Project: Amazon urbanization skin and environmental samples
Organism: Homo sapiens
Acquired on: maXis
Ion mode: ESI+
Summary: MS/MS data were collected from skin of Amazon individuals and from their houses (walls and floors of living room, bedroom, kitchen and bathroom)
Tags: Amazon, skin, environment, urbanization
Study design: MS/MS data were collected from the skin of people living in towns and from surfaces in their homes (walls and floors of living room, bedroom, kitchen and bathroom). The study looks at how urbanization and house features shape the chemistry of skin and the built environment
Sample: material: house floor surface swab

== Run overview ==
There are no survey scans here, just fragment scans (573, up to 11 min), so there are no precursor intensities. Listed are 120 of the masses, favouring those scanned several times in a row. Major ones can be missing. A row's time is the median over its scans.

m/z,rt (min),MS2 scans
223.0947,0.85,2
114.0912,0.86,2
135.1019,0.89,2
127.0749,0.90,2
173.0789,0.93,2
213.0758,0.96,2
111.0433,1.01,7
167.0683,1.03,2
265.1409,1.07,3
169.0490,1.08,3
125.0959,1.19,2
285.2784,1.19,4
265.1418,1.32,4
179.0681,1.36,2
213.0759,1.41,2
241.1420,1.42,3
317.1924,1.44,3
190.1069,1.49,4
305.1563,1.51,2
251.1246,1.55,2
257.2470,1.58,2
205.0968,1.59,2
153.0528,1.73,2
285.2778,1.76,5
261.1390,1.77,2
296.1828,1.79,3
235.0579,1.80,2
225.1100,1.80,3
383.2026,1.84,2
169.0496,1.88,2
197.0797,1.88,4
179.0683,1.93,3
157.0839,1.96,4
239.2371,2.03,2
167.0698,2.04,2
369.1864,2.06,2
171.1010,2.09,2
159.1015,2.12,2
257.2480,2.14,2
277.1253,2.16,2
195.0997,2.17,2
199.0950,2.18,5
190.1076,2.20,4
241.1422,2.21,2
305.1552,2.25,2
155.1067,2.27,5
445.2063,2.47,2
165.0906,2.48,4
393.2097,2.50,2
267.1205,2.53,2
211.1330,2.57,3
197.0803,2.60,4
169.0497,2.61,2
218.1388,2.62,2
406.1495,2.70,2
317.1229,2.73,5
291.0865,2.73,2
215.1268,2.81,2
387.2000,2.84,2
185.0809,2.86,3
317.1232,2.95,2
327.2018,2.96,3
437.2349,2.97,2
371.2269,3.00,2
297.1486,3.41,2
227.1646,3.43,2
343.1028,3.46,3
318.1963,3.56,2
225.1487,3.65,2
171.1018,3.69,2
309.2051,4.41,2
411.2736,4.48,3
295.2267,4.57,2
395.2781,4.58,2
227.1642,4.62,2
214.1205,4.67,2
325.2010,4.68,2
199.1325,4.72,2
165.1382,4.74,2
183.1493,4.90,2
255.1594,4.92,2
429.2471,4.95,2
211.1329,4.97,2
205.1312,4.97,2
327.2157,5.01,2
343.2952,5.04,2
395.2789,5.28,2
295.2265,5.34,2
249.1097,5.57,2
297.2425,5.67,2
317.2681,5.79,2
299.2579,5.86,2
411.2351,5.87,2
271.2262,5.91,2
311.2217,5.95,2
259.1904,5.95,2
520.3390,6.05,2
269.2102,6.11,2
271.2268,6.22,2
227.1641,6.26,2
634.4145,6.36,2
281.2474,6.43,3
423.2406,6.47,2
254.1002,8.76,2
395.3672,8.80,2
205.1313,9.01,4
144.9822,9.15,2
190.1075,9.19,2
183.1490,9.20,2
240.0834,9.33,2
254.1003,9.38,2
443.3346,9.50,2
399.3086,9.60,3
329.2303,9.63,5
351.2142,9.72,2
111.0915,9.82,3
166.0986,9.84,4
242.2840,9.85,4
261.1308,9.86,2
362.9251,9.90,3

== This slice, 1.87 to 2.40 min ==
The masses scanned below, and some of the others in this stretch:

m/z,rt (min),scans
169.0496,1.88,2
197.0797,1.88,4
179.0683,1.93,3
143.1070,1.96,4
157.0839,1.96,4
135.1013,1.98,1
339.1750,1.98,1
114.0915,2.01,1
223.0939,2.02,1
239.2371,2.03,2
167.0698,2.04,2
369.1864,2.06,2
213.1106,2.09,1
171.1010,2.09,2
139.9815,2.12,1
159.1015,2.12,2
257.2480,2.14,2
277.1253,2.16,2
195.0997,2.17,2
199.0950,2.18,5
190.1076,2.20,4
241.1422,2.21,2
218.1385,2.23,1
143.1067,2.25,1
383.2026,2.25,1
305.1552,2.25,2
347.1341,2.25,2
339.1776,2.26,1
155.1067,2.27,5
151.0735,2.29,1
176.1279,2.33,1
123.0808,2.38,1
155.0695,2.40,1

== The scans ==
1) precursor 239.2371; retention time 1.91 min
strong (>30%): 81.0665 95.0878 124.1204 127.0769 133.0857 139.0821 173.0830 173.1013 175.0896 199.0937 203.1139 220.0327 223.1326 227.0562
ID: Best ion formula, uncertain: C16H31O+. Much of the strong signal is not assigned to this ion.

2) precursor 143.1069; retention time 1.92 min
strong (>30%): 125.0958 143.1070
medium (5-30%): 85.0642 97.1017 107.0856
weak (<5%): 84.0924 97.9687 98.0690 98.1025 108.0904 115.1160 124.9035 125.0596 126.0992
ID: Likely formula C8H14O2 ([M+H]+, ion C8H15O2+).
Annotated peaks: m/z 143.1070 C8H15O2+ (precursor); m/z 125.0958 C8H13O+ (loss of H2O); m/z 107.0856 C8H11+ (loss of 2 H2O); m/z 97.1017 C7H13+ (loss of CH2O2); m/z 85.0642 C5H9O+ (loss of C3H6O)
Structure candidates for C8H14O2 [M+H]+, most likely first: 0.05 gamma-Octanolactone, CCCCC1CCC(=O)O1; 0.04 3,6-Octanedione, CCC(=O)CCC(=O)CC; 0.04 6-methylheptane-2,5-dione, CC(=O)CCC(=O)C(C)C; 0.03 3-methylheptane-2,6-dione, CC(=O)CCC(C)C(C)=O; 0.03 2,5-Octanedione, CCCC(=O)CCC(C)=O; 0.81 other

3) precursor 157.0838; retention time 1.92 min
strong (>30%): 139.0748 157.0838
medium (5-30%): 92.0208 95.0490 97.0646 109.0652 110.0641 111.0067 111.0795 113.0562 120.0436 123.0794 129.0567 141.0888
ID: The ion is C6H14NaO3+. This ion alone may not settle the call.

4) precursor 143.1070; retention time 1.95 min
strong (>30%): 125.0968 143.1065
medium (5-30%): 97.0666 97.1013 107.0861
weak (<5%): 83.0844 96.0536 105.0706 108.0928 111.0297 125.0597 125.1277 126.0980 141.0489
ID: Likely formula C8H14O2 ([M+H]+, ion C8H15O2+). A better scan would help confirm this.
Annotated peaks: m/z 143.1065 C8H15O2+ (precursor); m/z 125.0968 C8H13O+ (loss of H2O); m/z 107.0861 C8H11+ (loss of 2 H2O); m/z 97.1013 C7H13+ (loss of CH2O2); m/z 83.0844 C6H11+ (loss of C2H4O2)
Structure candidates for C8H14O2 [M+H]+, most likely first: 0.11 gamma-Octanolactone, CCCCC1CCC(=O)O1; 0.04 4,6-dimethyloxepan-2-one, CC1COC(=O)CC(C)C1; 0.03 2,2,5,5-tetramethyloxolan-3-one, CC1(C)CC(=O)C(C)(C)O1; 0.03 4-hydroxy-6-methylhept-3-en-2-one, CC(=O)C=C(O)CC(C)C; 0.79 other

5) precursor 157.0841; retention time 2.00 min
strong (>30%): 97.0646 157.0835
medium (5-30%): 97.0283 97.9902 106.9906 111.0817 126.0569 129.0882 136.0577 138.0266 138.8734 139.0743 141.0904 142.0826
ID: Best ion formula, uncertain: C6H14NaO3+. This ion alone may not settle the call.

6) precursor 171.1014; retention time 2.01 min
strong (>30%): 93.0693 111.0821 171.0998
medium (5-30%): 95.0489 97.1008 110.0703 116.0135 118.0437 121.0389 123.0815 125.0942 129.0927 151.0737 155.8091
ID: Precursor loses C2H2O3 to 97.1008. By mass alone: 123.0815 C8H11O+, 97.1008 C7H13+, 93.0693 C7H9+.

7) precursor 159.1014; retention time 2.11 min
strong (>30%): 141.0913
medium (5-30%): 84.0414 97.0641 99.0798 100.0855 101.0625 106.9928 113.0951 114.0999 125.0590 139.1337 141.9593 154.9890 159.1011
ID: Likely formula C8H14O3 ([M+H]+, ion C8H15O3+).
Annotated peaks: m/z 159.1011 C8H15O3+ (precursor); m/z 141.0913 C8H13O2+ (loss of H2O); m/z 125.0590 C7H9O2+; m/z 113.0951 C7H13O+ (loss of CH2O2); m/z 99.0798 C6H11O+ (loss of C2H4O2); m/z 97.0641 C6H9O+ (loss of C2H6O2)

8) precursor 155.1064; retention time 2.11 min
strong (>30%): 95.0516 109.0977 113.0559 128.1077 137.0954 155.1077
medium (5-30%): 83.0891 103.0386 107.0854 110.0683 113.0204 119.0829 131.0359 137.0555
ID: The ion is C9H15O2+. Much of the strong signal is not assigned to this ion.

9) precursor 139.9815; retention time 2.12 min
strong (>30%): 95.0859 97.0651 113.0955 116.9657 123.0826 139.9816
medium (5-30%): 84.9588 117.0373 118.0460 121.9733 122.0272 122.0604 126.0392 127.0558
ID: Unassigned.

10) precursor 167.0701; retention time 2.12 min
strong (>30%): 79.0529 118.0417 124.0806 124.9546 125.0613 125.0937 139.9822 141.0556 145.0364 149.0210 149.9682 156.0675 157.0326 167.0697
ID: The ion is C9H11O3+. Much of the strong signal is not assigned to this ion.

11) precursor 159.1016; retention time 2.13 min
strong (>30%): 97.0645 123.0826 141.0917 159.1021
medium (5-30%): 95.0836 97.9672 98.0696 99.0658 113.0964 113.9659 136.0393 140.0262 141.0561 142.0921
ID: Likely formula C8H14O3 ([M+H]+, ion C8H15O3+).

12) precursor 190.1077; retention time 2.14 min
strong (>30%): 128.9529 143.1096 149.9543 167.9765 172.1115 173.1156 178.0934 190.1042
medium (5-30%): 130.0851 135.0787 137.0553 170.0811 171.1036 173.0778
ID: Best ion formula, uncertain: C8H16NO4+. Much of the strong signal is not assigned to this ion.

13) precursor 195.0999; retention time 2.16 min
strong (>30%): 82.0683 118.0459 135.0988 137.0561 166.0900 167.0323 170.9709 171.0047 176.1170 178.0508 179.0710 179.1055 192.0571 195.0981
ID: Not annotated.

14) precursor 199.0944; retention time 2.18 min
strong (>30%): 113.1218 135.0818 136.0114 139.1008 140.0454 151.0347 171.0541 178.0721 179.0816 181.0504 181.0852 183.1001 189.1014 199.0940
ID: Unassigned.

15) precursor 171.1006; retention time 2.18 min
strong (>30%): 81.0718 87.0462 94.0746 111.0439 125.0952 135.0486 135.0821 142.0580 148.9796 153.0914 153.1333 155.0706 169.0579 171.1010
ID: Best ion formula, uncertain: C9H15O3+. A better scan would help confirm this. Much of the strong signal is not assigned to this ion.

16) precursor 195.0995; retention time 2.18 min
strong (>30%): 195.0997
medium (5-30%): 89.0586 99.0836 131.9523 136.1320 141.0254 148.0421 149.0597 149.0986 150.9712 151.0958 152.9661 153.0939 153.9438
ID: By mass alone: 89.0586 C4H9O2+. Commonly read as 89.0586 (polyethylene glycol unit), though other structures fit.

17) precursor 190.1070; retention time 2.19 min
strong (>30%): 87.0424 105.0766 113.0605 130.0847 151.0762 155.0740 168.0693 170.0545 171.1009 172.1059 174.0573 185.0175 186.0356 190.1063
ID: Best ion formula, uncertain: C8H16NO4+. Much of the strong signal is not assigned to this ion.

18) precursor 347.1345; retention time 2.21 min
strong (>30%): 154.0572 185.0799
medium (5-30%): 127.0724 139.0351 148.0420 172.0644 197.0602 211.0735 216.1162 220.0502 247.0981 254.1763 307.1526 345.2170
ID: Best ion formula, uncertain: C15H23O9+. A better scan would help confirm this. Much of the strong signal is not assigned to this ion.

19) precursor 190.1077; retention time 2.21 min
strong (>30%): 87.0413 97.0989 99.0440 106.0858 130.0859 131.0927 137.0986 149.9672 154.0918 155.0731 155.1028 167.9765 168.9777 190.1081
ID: The ion is C8H16NO4+. Much of the strong signal is not assigned to this ion.

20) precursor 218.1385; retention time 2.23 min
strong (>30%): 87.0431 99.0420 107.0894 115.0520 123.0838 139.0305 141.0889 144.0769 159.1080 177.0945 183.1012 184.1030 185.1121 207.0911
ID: The ion is C10H20NO4+. Much of the strong signal is not assigned to this ion.

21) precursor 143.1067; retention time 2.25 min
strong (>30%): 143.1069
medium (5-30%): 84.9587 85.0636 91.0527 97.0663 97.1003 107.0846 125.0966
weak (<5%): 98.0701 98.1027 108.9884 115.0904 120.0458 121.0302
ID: Likely formula C8H14O2 ([M+H]+, ion C8H15O2+). A better scan would help confirm this.
Annotated peaks: m/z 143.1069 C8H15O2+ (precursor); m/z 125.0966 C8H13O+ (loss of H2O); m/z 107.0846 C8H11+ (loss of 2 H2O); m/z 97.1003 C7H13+ (loss of CH2O2); m/z 85.0636 C5H9O+ (loss of C3H6O)
Structure candidates for C8H14O2 [M+H]+, most likely first: 0.16 CCCC1CCCC(=O)O1; 0.11 5,7-dimethyloxepan-2-one, CC1CCC(=O)OC(C)C1; 0.08 gamma-Octanolactone, CCCCC1CCC(=O)O1; 0.65 other

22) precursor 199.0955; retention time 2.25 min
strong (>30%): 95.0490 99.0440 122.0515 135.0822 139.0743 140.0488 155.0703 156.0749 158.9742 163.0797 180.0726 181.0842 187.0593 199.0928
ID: Precursor loses H2O to 181.0842, C2H4O2 to 139.0743.

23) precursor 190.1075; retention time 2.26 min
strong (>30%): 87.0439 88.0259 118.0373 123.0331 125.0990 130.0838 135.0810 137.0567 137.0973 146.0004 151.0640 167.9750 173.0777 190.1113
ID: By mass alone: 87.0439 C4H7O2+.

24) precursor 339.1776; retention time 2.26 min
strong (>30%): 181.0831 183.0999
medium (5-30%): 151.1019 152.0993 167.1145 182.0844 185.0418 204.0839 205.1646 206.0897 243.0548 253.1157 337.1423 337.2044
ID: Best ion formula, uncertain: C16H28NaO6+.

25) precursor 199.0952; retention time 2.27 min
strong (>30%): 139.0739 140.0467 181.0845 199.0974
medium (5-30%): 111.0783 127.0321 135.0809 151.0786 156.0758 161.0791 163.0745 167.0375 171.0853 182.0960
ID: Best ion formula, uncertain: C10H15O4+. A better scan would help confirm this. Much of the strong signal is not assigned to this ion.

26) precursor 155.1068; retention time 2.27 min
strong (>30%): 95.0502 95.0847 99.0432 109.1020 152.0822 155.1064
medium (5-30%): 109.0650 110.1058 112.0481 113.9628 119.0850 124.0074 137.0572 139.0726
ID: The ion is C9H15O2+.

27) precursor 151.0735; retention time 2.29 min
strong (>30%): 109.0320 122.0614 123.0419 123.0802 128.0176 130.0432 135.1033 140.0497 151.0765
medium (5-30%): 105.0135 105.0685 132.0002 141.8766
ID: Precursor loses C2H4 to 123.0419, CH2O2 to 105.0685.

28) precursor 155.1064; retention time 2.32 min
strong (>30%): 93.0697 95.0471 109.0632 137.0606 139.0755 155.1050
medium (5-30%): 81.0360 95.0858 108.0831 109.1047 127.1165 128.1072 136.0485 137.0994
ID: Precursor loses C2H4O2 to 95.0858. By mass alone: 95.0858 C7H11+, 93.0697 C7H9+.

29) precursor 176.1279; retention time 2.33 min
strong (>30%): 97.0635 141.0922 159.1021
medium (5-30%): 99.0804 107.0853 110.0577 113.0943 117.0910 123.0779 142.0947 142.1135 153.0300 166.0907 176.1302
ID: The ion is C8H18NO3+. This ion alone may not settle the call.

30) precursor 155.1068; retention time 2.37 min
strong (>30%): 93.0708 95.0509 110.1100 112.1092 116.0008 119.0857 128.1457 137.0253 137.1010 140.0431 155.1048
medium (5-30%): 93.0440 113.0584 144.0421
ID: Precursor loses 2 H2O to 119.0857. By mass alone: 93.0708 C7H9+.

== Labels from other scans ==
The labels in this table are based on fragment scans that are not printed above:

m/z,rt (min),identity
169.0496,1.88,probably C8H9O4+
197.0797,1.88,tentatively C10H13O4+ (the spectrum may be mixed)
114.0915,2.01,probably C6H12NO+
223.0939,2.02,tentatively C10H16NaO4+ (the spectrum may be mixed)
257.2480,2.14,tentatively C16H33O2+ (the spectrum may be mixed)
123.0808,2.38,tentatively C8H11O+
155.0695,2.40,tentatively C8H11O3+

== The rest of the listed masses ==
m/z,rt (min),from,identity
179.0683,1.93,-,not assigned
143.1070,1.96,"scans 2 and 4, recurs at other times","probably C8H14O2 [M+H]+ (perhaps background, or a peak's tail)"
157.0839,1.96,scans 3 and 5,probably C6H14NaO3+
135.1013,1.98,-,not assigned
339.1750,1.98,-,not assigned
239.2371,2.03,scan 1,tentatively C16H31O+ (the spectrum may be mixed)
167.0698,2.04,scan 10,probably C9H11O3+ (the spectrum may be mixed)
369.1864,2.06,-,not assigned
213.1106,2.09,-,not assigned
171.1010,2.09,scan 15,tentatively C9H15O3+ (the spectrum may be mixed)
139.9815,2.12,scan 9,not assigned
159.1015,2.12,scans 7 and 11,probably C8H14O3 [M+H]+
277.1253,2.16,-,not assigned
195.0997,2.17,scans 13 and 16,not assigned
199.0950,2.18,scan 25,tentatively C10H15O4+ (the spectrum may be mixed)
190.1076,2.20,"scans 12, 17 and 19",tentatively C8H16NO4+ (the spectrum may be mixed)
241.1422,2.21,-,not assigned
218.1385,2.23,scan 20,probably C10H20NO4+ (the spectrum may be mixed)
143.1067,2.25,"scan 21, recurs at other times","probably C8H14O2 [M+H]+ (perhaps background, or a peak's tail)"
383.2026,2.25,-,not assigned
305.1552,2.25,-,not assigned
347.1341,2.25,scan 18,tentatively C15H23O9+ (the spectrum may be mixed)
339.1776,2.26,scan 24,tentatively C16H28NaO6+
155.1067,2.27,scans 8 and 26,probably C9H15O2+ (the spectrum may be mixed)
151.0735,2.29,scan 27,not assigned
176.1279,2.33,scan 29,probably C8H18NO3+